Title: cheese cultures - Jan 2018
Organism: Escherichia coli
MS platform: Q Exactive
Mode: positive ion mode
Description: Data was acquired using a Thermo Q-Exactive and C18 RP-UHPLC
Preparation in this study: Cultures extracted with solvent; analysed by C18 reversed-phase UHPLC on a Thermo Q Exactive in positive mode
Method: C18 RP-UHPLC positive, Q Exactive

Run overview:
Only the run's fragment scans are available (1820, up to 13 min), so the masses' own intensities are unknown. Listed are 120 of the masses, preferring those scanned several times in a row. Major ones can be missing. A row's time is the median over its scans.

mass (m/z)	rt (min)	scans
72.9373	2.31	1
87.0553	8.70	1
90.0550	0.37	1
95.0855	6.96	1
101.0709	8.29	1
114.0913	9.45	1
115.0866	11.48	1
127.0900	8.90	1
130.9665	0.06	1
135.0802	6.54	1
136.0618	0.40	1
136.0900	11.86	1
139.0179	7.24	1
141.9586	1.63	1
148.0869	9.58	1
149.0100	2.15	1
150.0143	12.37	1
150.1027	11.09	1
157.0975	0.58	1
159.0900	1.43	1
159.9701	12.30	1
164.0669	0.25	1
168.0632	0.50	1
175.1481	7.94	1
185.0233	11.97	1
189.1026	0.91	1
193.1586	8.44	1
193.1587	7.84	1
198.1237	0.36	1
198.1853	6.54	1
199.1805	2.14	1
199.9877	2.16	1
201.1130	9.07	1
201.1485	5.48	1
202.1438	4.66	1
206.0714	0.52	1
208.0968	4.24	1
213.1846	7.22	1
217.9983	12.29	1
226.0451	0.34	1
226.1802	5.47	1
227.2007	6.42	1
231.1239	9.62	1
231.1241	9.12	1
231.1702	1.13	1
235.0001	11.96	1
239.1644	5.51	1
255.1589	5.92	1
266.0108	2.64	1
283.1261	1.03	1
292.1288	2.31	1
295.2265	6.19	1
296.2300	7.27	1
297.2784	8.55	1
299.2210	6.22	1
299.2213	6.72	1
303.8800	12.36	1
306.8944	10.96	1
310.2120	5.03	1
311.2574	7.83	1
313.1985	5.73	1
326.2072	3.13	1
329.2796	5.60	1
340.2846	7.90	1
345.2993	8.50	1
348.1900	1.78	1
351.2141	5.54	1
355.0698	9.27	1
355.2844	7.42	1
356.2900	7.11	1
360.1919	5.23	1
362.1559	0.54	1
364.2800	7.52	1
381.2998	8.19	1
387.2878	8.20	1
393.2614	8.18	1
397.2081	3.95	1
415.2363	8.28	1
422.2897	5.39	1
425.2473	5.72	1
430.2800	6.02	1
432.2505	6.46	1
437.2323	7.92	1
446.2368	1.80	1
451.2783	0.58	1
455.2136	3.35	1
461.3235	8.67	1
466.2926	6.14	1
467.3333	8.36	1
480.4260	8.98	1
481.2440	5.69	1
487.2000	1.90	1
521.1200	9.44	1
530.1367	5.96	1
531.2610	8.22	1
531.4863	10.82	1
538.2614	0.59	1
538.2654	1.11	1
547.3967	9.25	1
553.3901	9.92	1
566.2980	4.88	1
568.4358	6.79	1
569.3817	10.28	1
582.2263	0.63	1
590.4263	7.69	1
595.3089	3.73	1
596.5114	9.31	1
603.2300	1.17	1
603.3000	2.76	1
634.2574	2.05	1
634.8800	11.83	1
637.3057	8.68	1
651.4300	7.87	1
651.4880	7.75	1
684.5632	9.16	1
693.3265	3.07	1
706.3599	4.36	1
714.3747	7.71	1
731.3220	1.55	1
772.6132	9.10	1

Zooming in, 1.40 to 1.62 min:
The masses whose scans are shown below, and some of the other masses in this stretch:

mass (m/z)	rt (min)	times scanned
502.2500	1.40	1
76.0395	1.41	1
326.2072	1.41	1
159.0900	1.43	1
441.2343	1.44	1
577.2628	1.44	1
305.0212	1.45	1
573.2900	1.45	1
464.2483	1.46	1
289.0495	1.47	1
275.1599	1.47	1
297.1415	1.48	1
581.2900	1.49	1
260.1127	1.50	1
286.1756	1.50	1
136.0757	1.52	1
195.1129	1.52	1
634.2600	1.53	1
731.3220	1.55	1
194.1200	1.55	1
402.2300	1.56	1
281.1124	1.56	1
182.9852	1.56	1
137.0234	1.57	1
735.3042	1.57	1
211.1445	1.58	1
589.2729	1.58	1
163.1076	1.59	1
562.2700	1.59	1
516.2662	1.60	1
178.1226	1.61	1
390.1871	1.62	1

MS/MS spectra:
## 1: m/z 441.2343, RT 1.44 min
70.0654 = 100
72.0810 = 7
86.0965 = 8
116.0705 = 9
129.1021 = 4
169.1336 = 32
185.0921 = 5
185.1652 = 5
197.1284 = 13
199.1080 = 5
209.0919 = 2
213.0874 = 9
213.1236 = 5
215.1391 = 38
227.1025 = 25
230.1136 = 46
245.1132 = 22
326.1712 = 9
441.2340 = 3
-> Ion C20H33N4O7+, likely [M+H]+ of C20H32N4O7; structure open.
Ranked candidates for C20H32N4O7 [M+H]+: 17% CC(C)C(NC(=O)C1CCCN1C(=O)C(CCC(=O)O)NC(=O)C1CCCN1)C(=O)O (in silico); 5% CC(C)C(NC(=O)C1CCCN1C(=O)C1CCCN1C(=O)C(N)CCC(=O)O)C(=O)O (in silico); 78% other

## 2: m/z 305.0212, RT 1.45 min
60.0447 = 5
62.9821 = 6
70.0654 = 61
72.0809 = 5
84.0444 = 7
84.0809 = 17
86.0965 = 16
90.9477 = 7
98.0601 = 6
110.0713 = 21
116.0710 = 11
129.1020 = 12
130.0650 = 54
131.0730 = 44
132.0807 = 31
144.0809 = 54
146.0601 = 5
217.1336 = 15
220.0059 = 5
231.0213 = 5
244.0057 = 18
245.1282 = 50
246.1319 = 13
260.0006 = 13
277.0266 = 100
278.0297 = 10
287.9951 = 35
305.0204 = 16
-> Losses from the precursor: NH3 to 287.9951, CO to 277.0266, CH3NO to 260.0006. Small ions: 130.0650 C9H8N+, 86.0965 C5H12N+, 84.0809 C5H10N+, 84.0444 C4H6NO+, 70.0654 C4H8N+. Formula: undetermined. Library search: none.

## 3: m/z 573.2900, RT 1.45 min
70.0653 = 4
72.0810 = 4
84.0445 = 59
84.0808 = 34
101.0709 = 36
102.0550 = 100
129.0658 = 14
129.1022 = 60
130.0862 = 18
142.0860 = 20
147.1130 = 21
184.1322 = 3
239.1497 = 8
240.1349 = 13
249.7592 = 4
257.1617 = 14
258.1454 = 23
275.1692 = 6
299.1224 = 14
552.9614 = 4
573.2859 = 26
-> Small ions: 129.1022 C6H13N2O+, 102.0550 C4H8NO2+, 101.0709 C4H9N2O+, 84.0808 C5H10N+, 84.0445 C4H6NO+. Formula: undetermined. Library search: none.

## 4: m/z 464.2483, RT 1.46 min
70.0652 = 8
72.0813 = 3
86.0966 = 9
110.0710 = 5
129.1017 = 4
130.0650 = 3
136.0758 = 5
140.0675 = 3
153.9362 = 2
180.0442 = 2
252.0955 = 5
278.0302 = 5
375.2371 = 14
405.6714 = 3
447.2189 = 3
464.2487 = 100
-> Ion C20H35N5NaO6+, likely [M+Na]+ of C20H35N5O6; structure open. Another ion of the same compound would help confirm this.

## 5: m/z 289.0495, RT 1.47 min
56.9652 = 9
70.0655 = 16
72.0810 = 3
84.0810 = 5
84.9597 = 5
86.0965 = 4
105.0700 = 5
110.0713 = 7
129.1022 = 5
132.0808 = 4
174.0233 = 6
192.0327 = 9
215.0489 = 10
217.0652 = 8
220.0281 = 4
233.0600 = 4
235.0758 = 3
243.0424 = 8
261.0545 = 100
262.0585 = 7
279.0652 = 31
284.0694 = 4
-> Losses from the precursor: CO to 261.0545, C2H2O3 to 215.0489. Small ions: 105.0700 C8H9+, 84.0810 C5H10N+, 70.0655 C4H8N+. Formula: undetermined. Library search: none.

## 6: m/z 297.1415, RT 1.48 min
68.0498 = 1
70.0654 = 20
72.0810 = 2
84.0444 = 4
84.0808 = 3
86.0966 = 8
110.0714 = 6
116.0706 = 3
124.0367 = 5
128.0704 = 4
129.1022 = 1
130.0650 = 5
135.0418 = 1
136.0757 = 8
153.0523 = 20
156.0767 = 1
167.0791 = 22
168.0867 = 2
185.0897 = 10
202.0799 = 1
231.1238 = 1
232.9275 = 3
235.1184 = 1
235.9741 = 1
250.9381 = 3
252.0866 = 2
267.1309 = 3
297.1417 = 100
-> Ion C12H22N2NaO5+, likely [M+Na]+ of C12H22N2O5; structure open. Class: Carboxylic acids and derivatives. Another ion of the same compound would help confirm this.

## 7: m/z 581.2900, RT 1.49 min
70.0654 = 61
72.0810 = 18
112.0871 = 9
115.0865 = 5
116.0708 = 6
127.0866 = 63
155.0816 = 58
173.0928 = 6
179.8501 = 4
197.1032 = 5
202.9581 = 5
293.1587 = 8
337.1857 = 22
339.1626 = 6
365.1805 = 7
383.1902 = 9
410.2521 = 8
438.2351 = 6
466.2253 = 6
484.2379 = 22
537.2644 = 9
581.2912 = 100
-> Ion C24H42N6NaO9+, likely [M+Na]+ of C24H42N6O9; structure open. Another ion of the same compound would help confirm this.

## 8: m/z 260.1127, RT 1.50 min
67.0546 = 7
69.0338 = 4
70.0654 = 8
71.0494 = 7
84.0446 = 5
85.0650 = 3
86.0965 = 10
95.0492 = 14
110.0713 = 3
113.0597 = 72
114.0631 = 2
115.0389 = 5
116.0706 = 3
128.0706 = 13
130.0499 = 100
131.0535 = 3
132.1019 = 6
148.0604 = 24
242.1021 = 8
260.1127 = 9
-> Ion C11H18NO6+, likely [M+H]+ of C11H17NO6; structure open.

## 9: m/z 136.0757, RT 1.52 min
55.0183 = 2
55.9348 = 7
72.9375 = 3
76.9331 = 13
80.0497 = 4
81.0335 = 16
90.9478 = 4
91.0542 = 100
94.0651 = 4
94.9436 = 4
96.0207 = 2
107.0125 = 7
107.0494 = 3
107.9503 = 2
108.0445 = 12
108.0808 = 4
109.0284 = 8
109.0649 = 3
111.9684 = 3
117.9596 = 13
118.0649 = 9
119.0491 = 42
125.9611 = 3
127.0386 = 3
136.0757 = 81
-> Ion formula C8H10NO+; adduct and structure open.

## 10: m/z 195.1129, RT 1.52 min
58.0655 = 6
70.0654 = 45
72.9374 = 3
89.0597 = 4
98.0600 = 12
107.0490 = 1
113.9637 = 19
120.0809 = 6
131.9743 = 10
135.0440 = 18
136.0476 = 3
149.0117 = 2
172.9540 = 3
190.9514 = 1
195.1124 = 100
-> Losses from the precursor: C2H5NO2 to 120.0809. [M+H]+ of C10H14N2O2; a weak lead is O=C1C2CCCN2C(=O)C2CCCN12 or something close to it.

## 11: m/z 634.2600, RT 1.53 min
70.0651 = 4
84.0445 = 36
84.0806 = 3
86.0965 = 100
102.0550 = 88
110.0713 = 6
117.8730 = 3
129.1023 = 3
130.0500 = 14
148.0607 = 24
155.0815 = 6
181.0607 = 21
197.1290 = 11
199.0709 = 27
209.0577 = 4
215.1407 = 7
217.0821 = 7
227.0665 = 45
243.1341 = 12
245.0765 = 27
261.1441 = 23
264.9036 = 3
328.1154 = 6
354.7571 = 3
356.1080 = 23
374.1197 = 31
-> Ion C25H40N5O14+, likely [M+H]+ of C25H39N5O14; structure open.
Ranked candidates for C25H39N5O14 [M+H]+: 12% CC(C)CC(NC(=O)C(CCC(=O)O)NC(=O)C(CC(=O)O)NC(=O)C(N)CCC(=O)O)C(=O)NC(CCC(=O)O)C(=O)O (in silico); 4% CC(C)CC(NC(=O)C(CCC(=O)O)NC(=O)C(CCC(=O)O)NC(=O)C(CCC(=O)O)NC(=O)C(N)CC(=O)O)C(=O)O; 84% other

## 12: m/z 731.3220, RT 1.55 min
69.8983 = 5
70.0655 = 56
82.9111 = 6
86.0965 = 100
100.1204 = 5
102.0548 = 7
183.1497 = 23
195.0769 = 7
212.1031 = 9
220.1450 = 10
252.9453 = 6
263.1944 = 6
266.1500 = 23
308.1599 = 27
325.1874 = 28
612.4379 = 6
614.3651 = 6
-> Small ions: 102.0548 C4H8NO2+, 86.0965 C5H12N+, 70.0655 C4H8N+. Formula: undetermined. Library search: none.

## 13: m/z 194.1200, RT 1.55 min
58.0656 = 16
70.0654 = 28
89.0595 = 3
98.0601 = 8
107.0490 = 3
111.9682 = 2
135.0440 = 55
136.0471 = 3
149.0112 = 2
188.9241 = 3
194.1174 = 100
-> Ion C11H16NO2+, likely [M+H]+ of C11H15NO2; structure open.
Ranked candidates for C11H15NO2 [M+H]+: 14% Butyl 4-aminobenzoate, CCCCOC(=O)c1ccc(N)cc1; 7% pentyl pyridine-4-carboxylate, CCCCCOC(=O)c1ccncc1; 79% other

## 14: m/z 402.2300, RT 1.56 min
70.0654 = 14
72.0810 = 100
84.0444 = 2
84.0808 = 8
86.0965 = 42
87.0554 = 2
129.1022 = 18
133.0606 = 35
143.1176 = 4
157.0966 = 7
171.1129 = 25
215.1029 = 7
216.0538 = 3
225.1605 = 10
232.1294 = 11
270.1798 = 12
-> Small ions: 171.1129 C8H15N2O2+, 129.1022 C6H13N2O+, 86.0965 C5H12N+, 72.0810 C4H10N+, 70.0654 C4H8N+. Formula: undetermined. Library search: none.

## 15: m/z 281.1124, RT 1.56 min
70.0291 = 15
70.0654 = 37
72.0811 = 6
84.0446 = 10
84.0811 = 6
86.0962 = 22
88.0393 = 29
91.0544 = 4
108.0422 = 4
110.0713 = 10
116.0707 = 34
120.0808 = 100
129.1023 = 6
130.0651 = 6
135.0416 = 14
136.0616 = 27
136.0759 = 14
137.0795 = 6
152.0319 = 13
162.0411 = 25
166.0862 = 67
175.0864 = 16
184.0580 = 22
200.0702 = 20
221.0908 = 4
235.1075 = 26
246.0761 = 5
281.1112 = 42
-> Losses from the precursor: CH2O2 to 235.1075. [M+H]+ of C13H16N2O5; probably Asp-Phe, NC(CC(=O)O)C(=O)NC(Cc1ccccc1)C(=O)O or a near isomer. Class: Carboxylic acids and derivatives.
Ranked candidates for C13H16N2O5 [M+H]+: 45% Asp-Phe, NC(CC(=O)O)C(=O)NC(Cc1ccccc1)C(=O)O; 8% beta-aspartyl-phenylalanine, NC(CC(=O)NC(Cc1ccccc1)C(=O)O)C(=O)O; 47% other

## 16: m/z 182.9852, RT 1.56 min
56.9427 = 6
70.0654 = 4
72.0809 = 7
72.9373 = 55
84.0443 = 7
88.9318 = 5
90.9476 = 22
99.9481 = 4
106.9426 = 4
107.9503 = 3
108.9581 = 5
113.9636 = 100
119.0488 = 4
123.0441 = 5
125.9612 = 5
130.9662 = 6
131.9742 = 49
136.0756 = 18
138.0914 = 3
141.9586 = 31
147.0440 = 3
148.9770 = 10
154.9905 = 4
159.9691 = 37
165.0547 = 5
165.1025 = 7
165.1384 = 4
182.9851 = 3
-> Reads as inorganic or metal-containing ion.

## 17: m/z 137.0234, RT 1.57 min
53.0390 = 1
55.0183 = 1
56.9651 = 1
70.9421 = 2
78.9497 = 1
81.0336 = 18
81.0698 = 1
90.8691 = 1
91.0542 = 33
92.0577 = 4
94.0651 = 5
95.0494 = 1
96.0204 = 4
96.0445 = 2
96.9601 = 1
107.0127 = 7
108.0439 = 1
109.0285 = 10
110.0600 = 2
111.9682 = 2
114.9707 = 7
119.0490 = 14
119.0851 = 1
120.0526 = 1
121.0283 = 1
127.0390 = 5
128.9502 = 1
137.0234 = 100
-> Losses from the precursor: CO to 109.0285, CH2O to 107.0127. Ion formula C7H5O3+; adduct and structure open.

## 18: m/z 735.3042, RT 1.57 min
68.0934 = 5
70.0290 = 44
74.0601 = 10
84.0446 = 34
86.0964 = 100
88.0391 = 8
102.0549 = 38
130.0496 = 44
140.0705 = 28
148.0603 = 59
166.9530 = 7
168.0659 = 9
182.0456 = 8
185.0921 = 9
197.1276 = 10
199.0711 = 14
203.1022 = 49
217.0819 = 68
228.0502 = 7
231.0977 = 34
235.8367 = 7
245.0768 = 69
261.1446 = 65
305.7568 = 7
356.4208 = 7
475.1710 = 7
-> Small ions: 130.0496 C5H8NO3+, 102.0549 C4H8NO2+, 86.0964 C5H12N+, 84.0446 C4H6NO+, 70.0290 C3H4NO+. Formula: undetermined. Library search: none.

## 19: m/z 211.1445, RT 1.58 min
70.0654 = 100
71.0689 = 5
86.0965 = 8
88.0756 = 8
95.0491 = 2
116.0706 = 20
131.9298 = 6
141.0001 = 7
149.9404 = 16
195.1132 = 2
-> Ion formula C11H19N2O2+; adduct and structure open. Class: Carboxylic acids and derivatives. Possibly formed in the source.

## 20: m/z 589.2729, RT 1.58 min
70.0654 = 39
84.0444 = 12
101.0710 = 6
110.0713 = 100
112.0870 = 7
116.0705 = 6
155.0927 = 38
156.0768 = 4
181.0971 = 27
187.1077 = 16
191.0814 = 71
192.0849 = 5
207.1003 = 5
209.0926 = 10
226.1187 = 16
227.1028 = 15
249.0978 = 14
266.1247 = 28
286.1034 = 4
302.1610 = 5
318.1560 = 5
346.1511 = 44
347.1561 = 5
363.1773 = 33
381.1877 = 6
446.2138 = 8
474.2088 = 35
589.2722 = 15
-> Ion C26H37N8O8+, likely [M+H]+ of C26H36N8O8; structure open.
Ranked candidates for C26H36N8O8 [M+H]+: 14% NC(=O)CCC(NC(=O)C(Cc1cnc[nH]1)NC(=O)C1CCCN1C(=O)C1CCC(=O)N1)C(=O)N1CCCC1C(=O)O (in silico); 86% other

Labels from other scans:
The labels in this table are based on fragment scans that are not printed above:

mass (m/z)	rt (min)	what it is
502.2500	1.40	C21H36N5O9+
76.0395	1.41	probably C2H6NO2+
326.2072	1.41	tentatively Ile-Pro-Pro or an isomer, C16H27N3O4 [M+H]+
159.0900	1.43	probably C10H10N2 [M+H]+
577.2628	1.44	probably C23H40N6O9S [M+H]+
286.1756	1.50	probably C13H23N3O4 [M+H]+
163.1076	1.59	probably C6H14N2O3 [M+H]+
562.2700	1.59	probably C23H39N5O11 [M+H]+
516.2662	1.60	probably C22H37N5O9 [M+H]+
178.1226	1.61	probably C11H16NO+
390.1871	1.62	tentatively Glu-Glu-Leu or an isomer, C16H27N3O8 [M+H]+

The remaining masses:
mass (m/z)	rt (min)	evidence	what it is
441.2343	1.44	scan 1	probably C20H32N4O7 [M+H]+
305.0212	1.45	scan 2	unknown
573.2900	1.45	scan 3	unknown
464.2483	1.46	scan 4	probably C20H35N5O6 [M+Na]+
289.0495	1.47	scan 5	unknown
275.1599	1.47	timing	probably [M+H]+ of the molecule that gives 297.1415 (C12H22N2O5)
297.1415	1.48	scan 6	probably C12H22N2O5 [M+Na]+
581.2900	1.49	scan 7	probably C24H42N6O9 [M+Na]+
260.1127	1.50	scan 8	probably C11H17NO6 [M+H]+
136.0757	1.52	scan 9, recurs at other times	C8H10NO+ (perhaps background, or a peak's tail)
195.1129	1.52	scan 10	tentatively O=C1C2CCCN2C(=O)C2CCCN12 or an isomer, C10H14N2O2 [M+H]+
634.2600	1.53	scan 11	probably C25H39N5O14 [M+H]+
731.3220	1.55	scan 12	unknown
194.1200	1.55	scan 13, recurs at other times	probably C11H15NO2 [M+H]+ (perhaps background, or a peak's tail)
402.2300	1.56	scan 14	unknown
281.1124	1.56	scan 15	likely Asp-Phe or an isomer, C13H16N2O5 [M+H]+
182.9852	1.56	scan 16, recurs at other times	probably an inorganic or metal-containing ion (perhaps background, or a peak's tail)
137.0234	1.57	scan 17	probably C7H5O3+
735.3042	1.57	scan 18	unknown
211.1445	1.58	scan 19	C11H19N2O2+
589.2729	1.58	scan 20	probably C26H36N8O8 [M+H]+

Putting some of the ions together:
- At 1.48 min, 2 masses probably come from one molecule, C12H22N2O5: 297.1415 [M+Na]+ and 275.1599 [M+H]+.